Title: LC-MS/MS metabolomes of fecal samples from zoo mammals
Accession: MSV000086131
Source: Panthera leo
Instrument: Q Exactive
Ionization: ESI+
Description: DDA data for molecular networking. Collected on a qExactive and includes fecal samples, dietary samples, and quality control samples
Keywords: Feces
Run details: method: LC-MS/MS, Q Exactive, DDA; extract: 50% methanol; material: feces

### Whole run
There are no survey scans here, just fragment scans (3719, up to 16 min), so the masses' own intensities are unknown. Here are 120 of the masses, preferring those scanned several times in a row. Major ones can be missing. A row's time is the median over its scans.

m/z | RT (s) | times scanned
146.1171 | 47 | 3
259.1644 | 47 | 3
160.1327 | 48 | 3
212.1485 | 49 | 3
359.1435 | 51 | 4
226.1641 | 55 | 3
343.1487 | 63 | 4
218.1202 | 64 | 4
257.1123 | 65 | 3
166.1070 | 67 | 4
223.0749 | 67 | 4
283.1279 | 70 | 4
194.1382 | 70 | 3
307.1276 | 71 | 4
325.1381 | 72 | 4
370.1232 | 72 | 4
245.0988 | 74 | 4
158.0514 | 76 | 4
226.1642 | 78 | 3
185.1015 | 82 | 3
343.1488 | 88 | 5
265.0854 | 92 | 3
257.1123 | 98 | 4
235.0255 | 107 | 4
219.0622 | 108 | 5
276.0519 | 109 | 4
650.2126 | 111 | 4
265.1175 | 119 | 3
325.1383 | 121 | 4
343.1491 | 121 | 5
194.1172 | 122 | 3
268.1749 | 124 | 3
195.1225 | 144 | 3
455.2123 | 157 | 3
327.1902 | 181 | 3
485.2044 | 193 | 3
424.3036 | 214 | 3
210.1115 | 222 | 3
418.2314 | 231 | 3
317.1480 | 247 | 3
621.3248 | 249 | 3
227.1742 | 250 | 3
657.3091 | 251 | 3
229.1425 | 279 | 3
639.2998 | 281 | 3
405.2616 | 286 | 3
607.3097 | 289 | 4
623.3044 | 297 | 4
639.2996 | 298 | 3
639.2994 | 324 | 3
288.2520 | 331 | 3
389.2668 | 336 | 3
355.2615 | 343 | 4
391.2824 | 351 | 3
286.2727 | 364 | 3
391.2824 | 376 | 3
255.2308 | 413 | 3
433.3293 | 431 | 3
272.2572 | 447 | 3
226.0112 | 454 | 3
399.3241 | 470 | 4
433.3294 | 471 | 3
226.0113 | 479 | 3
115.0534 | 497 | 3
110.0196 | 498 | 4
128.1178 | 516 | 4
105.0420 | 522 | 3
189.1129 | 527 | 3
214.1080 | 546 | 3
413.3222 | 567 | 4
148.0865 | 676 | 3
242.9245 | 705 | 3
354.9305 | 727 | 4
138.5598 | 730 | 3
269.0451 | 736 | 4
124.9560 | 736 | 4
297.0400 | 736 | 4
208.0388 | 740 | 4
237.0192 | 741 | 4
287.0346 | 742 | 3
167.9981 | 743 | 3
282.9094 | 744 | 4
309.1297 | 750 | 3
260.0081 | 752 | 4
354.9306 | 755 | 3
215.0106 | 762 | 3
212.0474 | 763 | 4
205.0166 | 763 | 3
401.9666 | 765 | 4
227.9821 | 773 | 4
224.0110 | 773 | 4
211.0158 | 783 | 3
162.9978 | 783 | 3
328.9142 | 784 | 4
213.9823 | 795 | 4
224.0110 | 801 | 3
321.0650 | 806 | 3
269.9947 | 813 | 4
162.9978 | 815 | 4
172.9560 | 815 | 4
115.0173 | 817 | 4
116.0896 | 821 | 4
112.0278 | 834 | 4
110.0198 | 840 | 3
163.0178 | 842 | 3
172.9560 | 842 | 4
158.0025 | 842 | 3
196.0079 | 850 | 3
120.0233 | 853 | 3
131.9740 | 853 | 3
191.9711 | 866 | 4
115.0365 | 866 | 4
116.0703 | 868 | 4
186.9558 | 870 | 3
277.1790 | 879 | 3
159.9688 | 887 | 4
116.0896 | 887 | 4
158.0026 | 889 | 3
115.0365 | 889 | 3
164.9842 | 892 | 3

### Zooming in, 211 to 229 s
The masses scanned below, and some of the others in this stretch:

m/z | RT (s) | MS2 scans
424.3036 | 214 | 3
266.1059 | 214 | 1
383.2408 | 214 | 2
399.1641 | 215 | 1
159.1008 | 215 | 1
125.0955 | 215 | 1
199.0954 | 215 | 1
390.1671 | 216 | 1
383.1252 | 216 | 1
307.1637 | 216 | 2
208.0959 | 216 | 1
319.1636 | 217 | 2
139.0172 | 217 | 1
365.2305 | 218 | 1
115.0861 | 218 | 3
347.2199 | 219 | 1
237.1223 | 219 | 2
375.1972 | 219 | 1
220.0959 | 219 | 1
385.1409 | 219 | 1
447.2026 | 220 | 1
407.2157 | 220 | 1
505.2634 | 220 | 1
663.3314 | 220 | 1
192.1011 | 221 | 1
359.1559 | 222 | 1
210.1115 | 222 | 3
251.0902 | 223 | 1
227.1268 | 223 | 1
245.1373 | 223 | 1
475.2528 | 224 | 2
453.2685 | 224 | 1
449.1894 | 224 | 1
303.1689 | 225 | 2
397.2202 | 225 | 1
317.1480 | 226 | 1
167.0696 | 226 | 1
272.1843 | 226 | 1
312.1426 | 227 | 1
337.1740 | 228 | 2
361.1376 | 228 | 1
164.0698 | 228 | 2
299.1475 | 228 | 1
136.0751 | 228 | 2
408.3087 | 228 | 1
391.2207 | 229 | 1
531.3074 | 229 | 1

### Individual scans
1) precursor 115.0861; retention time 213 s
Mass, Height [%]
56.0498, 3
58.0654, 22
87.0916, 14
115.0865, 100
Tentatively 1,3-Dimethyl-2-imidazolidinone, CN1CCN(C)C1=O (C5H10N2O, [M+H]+). Confidence 0.68.
Structure candidates for C5H10N2O [M+H]+, most likely first: 1,3-Dimethyl-2-imidazolidinone, CN1CCN(C)C1=O (0.68); 1-methylpiperazin-2-one, CN1CCNCC1=O (0.07); other (0.25)
Assigned peaks: m/z 56.0498 C3H6N+ (C2H5NO lost); m/z 58.0654 C3H8N+ (C2H3NO lost); m/z 87.0916 C4H11N2+ (CO lost); m/z 115.0865 precursor

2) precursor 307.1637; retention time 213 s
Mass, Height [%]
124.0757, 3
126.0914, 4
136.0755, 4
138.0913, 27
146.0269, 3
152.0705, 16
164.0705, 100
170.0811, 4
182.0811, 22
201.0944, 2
The ion is C16H23N2O4+. Confidence 0.99.
Assigned peaks: m/z 126.0914 C7H12NO+; m/z 138.0913 C8H12NO+; m/z 152.0705 C8H10NO2+; m/z 164.0705 C9H10NO2+; m/z 182.0811 C9H12NO3+

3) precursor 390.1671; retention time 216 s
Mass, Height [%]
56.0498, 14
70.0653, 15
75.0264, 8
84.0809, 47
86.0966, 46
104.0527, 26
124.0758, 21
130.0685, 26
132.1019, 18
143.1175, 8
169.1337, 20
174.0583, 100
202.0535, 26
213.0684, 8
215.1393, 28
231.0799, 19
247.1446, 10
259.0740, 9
Ion formula probably C16H28N3O6S+. Confidence 0.53.
Assigned peaks: m/z 56.0498 C3H6N+; m/z 70.0653 C4H8N+; m/z 75.0264 C3H7S+; m/z 84.0809 C5H10N+; m/z 86.0966 C5H12N+; m/z 104.0527 C4H10NS+; m/z 124.0758 C7H10NO+; m/z 130.0685 C6H12NS+; m/z 132.1019 C6H14NO2+; m/z 143.1175 C7H15N2O+; m/z 169.1337 C9H17N2O+; m/z 174.0583 C7H12NO2S+; m/z 202.0535 C8H12NO3S+; m/z 213.0684 C9H13N2O2S+; m/z 215.1393 C10H19N2O3+; m/z 231.0799 C9H15N2O3S+; m/z 247.1446 C14H19N2O2+; m/z 259.0740 C10H15N2O4S+

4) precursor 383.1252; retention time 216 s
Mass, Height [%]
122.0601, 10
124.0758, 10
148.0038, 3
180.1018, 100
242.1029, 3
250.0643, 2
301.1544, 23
Formula candidates: C17H23N2O6S+, score 0.55. If right, neutral C17H22N2O6S, [M+H]+. Under C17H23N2O6S+: assigned ions: 301.1544 C17H21N2O3+, 180.1018 C10H14NO2+, 124.0758 C7H10NO+, 122.0601 C7H8NO+.

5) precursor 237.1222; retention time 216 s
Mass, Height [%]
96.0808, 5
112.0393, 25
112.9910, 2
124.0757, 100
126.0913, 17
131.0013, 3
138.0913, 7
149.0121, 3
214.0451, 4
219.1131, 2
The ion is C12H17N2O3+. Confidence 0.99.
Assigned peaks: m/z 96.0808 C6H10N+; m/z 112.0393 C5H6NO2+; m/z 124.0757 C7H10NO+; m/z 126.0913 C7H12NO+; m/z 138.0913 C8H12NO+ (C4H5NO2 lost)

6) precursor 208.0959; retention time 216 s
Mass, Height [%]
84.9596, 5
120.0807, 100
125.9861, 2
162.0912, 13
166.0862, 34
Neutral formula C11H13NO3 ([M+H]+); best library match N-acetylphenylalanine, SMILES CC(=O)NC(Cc1ccccc1)C(=O)O. Compound class: Organic acids and derivatives > Carboxylic acids and derivatives.
Assigned peaks: m/z 120.0807 C8H10N+ phenylalanine immonium; m/z 162.0912 C10H12NO+ (CH2O2 lost); m/z 166.0862 C9H12NO2+ (C2H2O lost)

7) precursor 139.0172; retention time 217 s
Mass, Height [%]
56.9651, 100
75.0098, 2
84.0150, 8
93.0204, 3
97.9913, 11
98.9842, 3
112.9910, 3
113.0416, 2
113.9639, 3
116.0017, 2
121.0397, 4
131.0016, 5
Likely calcium adduct ion: CaC4H7N2O+. Confidence 0.92.

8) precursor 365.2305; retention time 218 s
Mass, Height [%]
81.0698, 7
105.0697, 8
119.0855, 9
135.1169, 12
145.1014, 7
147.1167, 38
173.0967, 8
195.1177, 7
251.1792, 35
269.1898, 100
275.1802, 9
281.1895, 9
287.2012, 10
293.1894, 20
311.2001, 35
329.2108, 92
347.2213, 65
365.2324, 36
The ion is C21H33O5+. Confidence 1.00.
Assigned peaks: m/z 81.0698 C6H9+; m/z 105.0697 C8H9+; m/z 119.0855 C9H11+; m/z 135.1169 C10H15+; m/z 145.1014 C11H13+; m/z 147.1167 C11H15+; m/z 173.0967 C12H13O+; m/z 195.1177 C15H15+; m/z 251.1792 C19H23+; m/z 269.1898 C19H25O+; m/z 275.1802 C21H23+; m/z 281.1895 C20H25O+; m/z 287.2012 C19H27O2+ (C2H6O3 lost); m/z 293.1894 C21H25O+; m/z 311.2001 C21H27O2+ (3 H2O lost); m/z 329.2108 C21H29O3+ (2 H2O lost); m/z 347.2213 C21H31O4+ (H2O lost); m/z 365.2324 precursor

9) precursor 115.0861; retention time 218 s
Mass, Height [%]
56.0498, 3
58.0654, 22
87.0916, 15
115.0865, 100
Tentatively 1,3-Dimethyl-2-imidazolidinone, CN1CCN(C)C1=O (C5H10N2O, [M+H]+). Confidence 0.68.
Structure candidates for C5H10N2O [M+H]+, most likely first: 1,3-Dimethyl-2-imidazolidinone, CN1CCN(C)C1=O (0.68); 1-methylpiperazin-2-one, CN1CCNCC1=O (0.07); other (0.25)
Assigned peaks: m/z 56.0498 C3H6N+ (C2H5NO lost); m/z 58.0654 C3H8N+ (C2H3NO lost); m/z 87.0916 C4H11N2+ (CO lost); m/z 115.0865 precursor

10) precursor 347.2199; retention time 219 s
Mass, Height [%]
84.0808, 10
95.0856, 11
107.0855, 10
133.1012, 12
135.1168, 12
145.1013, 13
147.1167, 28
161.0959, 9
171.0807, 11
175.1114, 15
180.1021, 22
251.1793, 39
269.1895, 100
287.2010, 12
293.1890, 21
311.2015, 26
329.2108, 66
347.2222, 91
The ion is C21H31O4+. Confidence 1.00. Likely class: Steroids and steroid derivatives.
Assigned peaks: m/z 95.0856 C7H11+; m/z 107.0855 C8H11+; m/z 133.1012 C10H13+; m/z 135.1168 C10H15+; m/z 145.1013 C11H13+; m/z 147.1167 C11H15+; m/z 161.0959 C11H13O+; m/z 171.0807 C12H11O+; m/z 175.1114 C12H15O+; m/z 251.1793 C19H23+; m/z 269.1895 C19H25O+ (C2H6O3 lost); m/z 287.2010 C19H27O2+ (C2H4O2 lost); m/z 293.1890 C21H25O+ (3 H2O lost); m/z 311.2015 C21H27O2+ (2 H2O lost); m/z 329.2108 C21H29O3+ (H2O lost); m/z 347.2222 precursor

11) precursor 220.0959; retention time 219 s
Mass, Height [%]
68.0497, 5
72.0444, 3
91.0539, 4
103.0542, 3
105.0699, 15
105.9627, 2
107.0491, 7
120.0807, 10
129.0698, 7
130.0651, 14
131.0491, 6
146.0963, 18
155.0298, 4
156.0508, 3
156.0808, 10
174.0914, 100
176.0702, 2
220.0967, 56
The ion is C12H14NO3+. Confidence 0.98. Likely class: Carboxylic acids and derivatives.
Assigned peaks: m/z 68.0497 C4H6N+; m/z 105.0699 C8H9+; m/z 107.0491 C7H7O+; m/z 120.0807 C8H10N+; m/z 129.0698 C10H9+ (C2H5NO3 lost); m/z 130.0651 C9H8N+ (C3H6O3 lost); m/z 131.0491 C9H7O+ (C3H7NO2 lost); m/z 146.0963 C10H12N+ (C2H2O3 lost); m/z 156.0808 C11H10N+ (CH2O2 + H2O lost); m/z 174.0914 C11H12NO+ (CH2O2 lost); m/z 220.0967 precursor

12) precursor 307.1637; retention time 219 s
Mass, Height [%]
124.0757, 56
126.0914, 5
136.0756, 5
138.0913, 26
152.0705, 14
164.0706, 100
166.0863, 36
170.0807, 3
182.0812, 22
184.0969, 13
Ion formula probably C16H23N2O4+. This scan alone may not settle the call. Confidence 0.70.
Assigned peaks: m/z 124.0757 C7H10NO+; m/z 126.0914 C7H12NO+; m/z 136.0756 C8H10NO+; m/z 138.0913 C8H12NO+; m/z 152.0705 C8H10NO2+; m/z 164.0706 C9H10NO2+; m/z 166.0863 C9H12NO2+; m/z 182.0812 C9H12NO3+; m/z 184.0969 C9H14NO3+

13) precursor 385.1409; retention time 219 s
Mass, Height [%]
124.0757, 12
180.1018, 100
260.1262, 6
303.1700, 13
Formula candidates: C17H25N2O6S+, score 0.67. If right, neutral C17H24N2O6S, [M+H]+. Under C17H25N2O6S+: peaks explained: 303.1700 C17H23N2O3+, 180.1018 C10H14NO2+, 124.0757 C7H10NO+.

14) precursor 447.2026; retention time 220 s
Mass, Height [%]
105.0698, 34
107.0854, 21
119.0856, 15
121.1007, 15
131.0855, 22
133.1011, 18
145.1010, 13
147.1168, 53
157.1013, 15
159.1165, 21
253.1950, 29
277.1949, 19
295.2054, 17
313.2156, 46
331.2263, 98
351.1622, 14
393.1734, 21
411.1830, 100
Likely formula C21H34O8S ([M+H]+, ion C21H35O8S+). Confidence 0.78. Likely class: Steroids and steroid derivatives.
Structure candidates for C21H34O8S [M+H]+, most likely first: Ptilosteroid A, C=CC1C(O)C(O)C2C3CCC4C(O)C(O)C(OS(=O)(=O)O)CC4(C)C3CCC12C (0.09); CC12CCC(O)CC1CCC1C2C(=O)CC2(C)C1CCC2(O)C(O)COS(=O)(=O)O (in silico) (0.04); other (0.87)
Assigned peaks: m/z 105.0698 C8H9+; m/z 107.0854 C8H11+; m/z 119.0856 C9H11+; m/z 121.1007 C9H13+; m/z 131.0855 C10H11+; m/z 133.1011 C10H13+; m/z 145.1010 C11H13+; m/z 147.1168 C11H15+; m/z 157.1013 C12H13+; m/z 159.1165 C12H15+; m/z 253.1950 C19H25+; m/z 351.1622 C19H27O4S+; m/z 393.1734 C21H29O5S+ (3 H2O lost); m/z 411.1830 C21H31O6S+ (2 H2O lost)

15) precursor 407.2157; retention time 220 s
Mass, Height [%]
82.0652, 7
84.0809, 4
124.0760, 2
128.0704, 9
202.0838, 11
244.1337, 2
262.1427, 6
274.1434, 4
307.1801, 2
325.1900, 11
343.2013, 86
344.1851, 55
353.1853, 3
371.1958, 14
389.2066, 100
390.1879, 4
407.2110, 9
Likely formula C21H30N2O6 ([M+H]+, ion C21H31N2O6+). Confidence 0.70. Likely class: Carboxylic acids and derivatives.
Assigned peaks: m/z 82.0652 C5H8N+; m/z 128.0704 C6H10NO2+; m/z 262.1427 C15H20NO3+; m/z 325.1900 C20H25N2O2+; m/z 343.2013 C20H27N2O3+ (CH2O2 + H2O lost); m/z 344.1851 C20H26NO4+ (CH5NO2 lost); m/z 371.1958 C21H27N2O4+ (2 H2O lost); m/z 389.2066 C21H29N2O5+ (H2O lost)

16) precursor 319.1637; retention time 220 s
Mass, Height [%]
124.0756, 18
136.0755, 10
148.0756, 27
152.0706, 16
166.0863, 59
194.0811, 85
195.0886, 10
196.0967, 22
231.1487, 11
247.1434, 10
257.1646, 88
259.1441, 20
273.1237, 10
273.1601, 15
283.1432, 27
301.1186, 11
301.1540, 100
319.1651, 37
Likely formula C17H22N2O4 ([M+H]+, ion C17H23N2O4+). Confidence 0.82.
Structure candidates for C17H22N2O4 [M+H]+, most likely first: CCc1c(Cc2[nH]c(C(=O)O)c(C)c2CC)[nH]c(C(=O)O)c1C (0.24); other (0.76)
Assigned peaks: m/z 124.0756 C7H10NO+; m/z 136.0755 C8H10NO+; m/z 148.0756 C9H10NO+; m/z 152.0706 C8H10NO2+; m/z 166.0863 C9H12NO2+; m/z 194.0811 C10H12NO3+; m/z 195.0886 C10H13NO3+•; m/z 196.0967 C10H14NO3+; m/z 231.1487 C14H19N2O+ (C3H4O3 lost); m/z 247.1434 C14H19N2O2+ (C3H4O2 lost); m/z 257.1646 C16H21N2O+ (CH2O3 lost); m/z 259.1441 C15H19N2O2+ (C2H4O2 lost); m/z 273.1237 C15H17N2O3+ (C2H6O lost); m/z 273.1601 C16H21N2O2+ (CH2O2 lost); m/z 283.1432 C17H19N2O2+ (2 H2O lost); m/z 301.1540 C17H21N2O3+ (H2O lost); m/z 319.1651 precursor

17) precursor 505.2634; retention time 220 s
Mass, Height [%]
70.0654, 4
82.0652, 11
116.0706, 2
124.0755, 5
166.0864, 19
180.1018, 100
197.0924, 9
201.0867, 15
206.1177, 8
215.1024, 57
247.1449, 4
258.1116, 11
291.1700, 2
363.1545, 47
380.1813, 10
Ion formula probably C25H37N4O7+. Confidence 0.55.
Assigned peaks: m/z 82.0652 C5H8N+; m/z 124.0755 C7H10NO+; m/z 166.0864 C9H12NO2+; m/z 180.1018 C10H14NO2+; m/z 197.0924 C9H13N2O3+; m/z 201.0867 C8H13N2O4+; m/z 206.1177 C12H16NO2+; m/z 215.1024 C9H15N2O4+; m/z 258.1116 C15H16NO3+; m/z 363.1545 C18H23N2O6+; m/z 380.1813 C18H26N3O6+

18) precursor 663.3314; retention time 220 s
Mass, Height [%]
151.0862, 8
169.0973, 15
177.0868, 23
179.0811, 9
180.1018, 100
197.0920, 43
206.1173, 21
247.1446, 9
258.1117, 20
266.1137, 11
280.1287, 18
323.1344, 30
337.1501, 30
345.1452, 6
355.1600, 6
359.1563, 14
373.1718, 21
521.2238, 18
Fragments with one fitting formula: 169.0973 C8H13N2O2+, 151.0862 C8H11N2O+. Formula candidates: C30H51N2O14+, score 0.15; C31H47N6O10+, score 0.08.

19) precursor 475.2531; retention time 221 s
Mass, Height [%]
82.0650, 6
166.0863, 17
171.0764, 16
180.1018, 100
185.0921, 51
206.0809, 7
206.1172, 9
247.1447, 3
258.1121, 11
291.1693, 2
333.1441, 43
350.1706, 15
Likely formula C24H34N4O6 ([M+H]+, ion C24H35N4O6+). Confidence 0.76.
Assigned peaks: m/z 82.0650 C5H8N+; m/z 166.0863 C9H12NO2+; m/z 171.0764 C7H11N2O3+; m/z 180.1018 C10H14NO2+; m/z 185.0921 C8H13N2O3+; m/z 206.0809 C11H12NO3+; m/z 206.1172 C12H16NO2+; m/z 258.1121 C15H16NO3+; m/z 333.1441 C17H21N2O5+; m/z 350.1706 C17H24N3O5+

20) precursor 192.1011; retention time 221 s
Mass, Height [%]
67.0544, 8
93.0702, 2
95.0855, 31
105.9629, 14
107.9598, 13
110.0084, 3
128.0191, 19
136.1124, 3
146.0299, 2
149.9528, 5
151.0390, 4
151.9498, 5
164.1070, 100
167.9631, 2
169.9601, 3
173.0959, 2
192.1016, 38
The ion is C11H14NO2+. Another ion of the same compound would help confirm this. Confidence 0.98.
Assigned peaks: m/z 67.0544 C5H7+; m/z 95.0855 C7H11+ (C4H3NO2 lost); m/z 164.1070 C10H14NO+ (CO lost); m/z 192.1016 precursor

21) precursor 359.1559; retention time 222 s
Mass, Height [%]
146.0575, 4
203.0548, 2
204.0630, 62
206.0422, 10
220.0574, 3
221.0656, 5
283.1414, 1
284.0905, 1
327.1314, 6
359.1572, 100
Ion formula probably C17H24N2NaO5+. Confidence 0.62.
Assigned peaks: m/z 146.0575 C7H9NNaO+; m/z 204.0630 C9H11NNaO3+; m/z 206.0422 C8H9NNaO4+; m/z 220.0574 C9H11NNaO4+; m/z 327.1314 C16H20N2NaO4+ (CH4O lost); m/z 359.1572 precursor

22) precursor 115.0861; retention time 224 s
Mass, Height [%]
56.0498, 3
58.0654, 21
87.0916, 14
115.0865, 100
Tentatively 1,3-Dimethyl-2-imidazolidinone, CN1CCN(C)C1=O (C5H10N2O, [M+H]+). Confidence 0.68.
Structure candidates for C5H10N2O [M+H]+, most likely first: 1,3-Dimethyl-2-imidazolidinone, CN1CCN(C)C1=O (0.68); 1-methylpiperazin-2-one, CN1CCNCC1=O (0.07); other (0.25)
Assigned peaks: m/z 56.0498 C3H6N+ (C2H5NO lost); m/z 58.0654 C3H8N+ (C2H3NO lost); m/z 87.0916 C4H11N2+ (CO lost); m/z 115.0865 precursor

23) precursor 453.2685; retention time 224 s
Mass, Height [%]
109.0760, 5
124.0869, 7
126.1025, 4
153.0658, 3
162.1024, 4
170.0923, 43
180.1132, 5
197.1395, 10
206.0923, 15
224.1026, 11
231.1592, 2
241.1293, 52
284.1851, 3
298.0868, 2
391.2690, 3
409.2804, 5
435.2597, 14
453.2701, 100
Likely formula C22H36N4O6 ([M+H]+, ion C22H37N4O6+). Confidence 0.98. Likely class: Peptidomimetics.
Structure candidates for C22H36N4O6 [M+H]+, most likely first: Cn1cncc1CC(NC(=O)CCNC(=O)CCCCCCCCCCC(=O)O)C(=O)O (in silico) (0.22); other (0.78)
Assigned peaks: m/z 109.0760 C6H9N2+; m/z 124.0869 C6H10N3+; m/z 126.1025 C6H12N3+; m/z 153.0658 C7H9N2O2+; m/z 162.1024 C9H12N3+; m/z 170.0923 C7H12N3O2+; m/z 180.1132 C9H14N3O+; m/z 197.1395 C9H17N4O+; m/z 206.0923 C10H12N3O2+; m/z 224.1026 C10H14N3O3+; m/z 241.1293 C10H17N4O3+; m/z 284.1851 C15H26NO4+; m/z 391.2690 C21H35N4O3+ (CH2O3 lost); m/z 409.2804 C21H37N4O4+ (CO2 lost); m/z 435.2597 C22H35N4O5+ (H2O lost); m/z 453.2701 precursor

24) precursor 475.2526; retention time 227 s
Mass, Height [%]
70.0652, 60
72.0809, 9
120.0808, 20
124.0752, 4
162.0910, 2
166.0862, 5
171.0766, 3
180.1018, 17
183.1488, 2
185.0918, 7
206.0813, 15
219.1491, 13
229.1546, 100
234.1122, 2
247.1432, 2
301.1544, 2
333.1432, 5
Ion formula probably C22H36N4NaO6+. Another ion of the same compound would help confirm this. Confidence 0.64.
Assigned peaks: m/z 70.0652 C4H8N+; m/z 72.0809 C4H10N+; m/z 120.0808 C8H10N+; m/z 166.0862 C9H12NO2+; m/z 180.1018 C10H14NO2+; m/z 185.0918 C8H13N2O3+; m/z 206.0813 C11H12NO3+; m/z 219.1491 C13H19N2O+; m/z 229.1546 C11H21N2O3+; m/z 333.1432 C17H21N2O5+

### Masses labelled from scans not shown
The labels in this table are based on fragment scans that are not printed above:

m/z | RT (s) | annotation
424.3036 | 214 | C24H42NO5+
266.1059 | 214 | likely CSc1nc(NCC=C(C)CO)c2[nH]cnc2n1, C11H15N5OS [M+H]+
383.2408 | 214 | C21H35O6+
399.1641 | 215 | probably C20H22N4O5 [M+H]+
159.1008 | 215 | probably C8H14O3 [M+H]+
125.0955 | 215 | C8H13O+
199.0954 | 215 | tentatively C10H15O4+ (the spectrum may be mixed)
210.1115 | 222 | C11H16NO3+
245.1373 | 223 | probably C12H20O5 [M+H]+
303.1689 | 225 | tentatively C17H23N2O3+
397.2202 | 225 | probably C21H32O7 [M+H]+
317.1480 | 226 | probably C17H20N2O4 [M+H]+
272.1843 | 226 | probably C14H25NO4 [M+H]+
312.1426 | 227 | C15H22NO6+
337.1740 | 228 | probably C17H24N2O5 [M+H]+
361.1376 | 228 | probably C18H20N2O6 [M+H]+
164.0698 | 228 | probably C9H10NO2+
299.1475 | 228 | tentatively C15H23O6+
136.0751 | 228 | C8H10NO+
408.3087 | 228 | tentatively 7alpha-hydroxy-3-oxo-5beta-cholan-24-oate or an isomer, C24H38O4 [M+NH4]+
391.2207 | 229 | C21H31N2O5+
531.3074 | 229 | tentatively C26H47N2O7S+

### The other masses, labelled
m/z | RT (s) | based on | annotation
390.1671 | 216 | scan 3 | tentatively C16H28N3O6S+
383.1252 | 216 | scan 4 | no label
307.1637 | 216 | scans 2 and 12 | C16H23N2O4+
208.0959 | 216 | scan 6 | putatively N-acetylphenylalanine, C11H13NO3 [M+H]+
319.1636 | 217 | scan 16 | probably C17H22N2O4 [M+H]+
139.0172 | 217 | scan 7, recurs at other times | probably a calcium adduct ion (perhaps background, or a peak's tail)
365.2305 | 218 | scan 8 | C21H33O5+
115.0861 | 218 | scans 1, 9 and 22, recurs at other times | tentatively 1,3-Dimethyl-2-imidazolidinone, C5H10N2O [M+H]+ (perhaps background, or a peak's tail)
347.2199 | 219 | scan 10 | C21H31O4+
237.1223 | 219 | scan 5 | C12H17N2O3+
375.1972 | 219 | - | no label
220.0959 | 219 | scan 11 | C12H14NO3+
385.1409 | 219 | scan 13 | no label
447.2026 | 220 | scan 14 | probably C21H34O8S [M+H]+
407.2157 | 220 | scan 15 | probably C21H30N2O6 [M+H]+
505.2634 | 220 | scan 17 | tentatively C25H37N4O7+
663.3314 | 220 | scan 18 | no label
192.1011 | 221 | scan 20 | probably C11H14NO2+
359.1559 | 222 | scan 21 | tentatively C17H24N2NaO5+
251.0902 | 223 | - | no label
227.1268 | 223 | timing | probably [M+H-H2O]+ of the molecule that gives 245.1373 (C12H20O5)
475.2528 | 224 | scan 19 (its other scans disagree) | probably C24H34N4O6 [M+H]+
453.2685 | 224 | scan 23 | probably C22H36N4O6 [M+H]+
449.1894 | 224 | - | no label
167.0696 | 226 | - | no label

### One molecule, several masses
- At 223 s, 2 masses probably come from one molecule, C12H20O5: 245.1373 [M+H]+ and 227.1268 [M+H-H2O]+.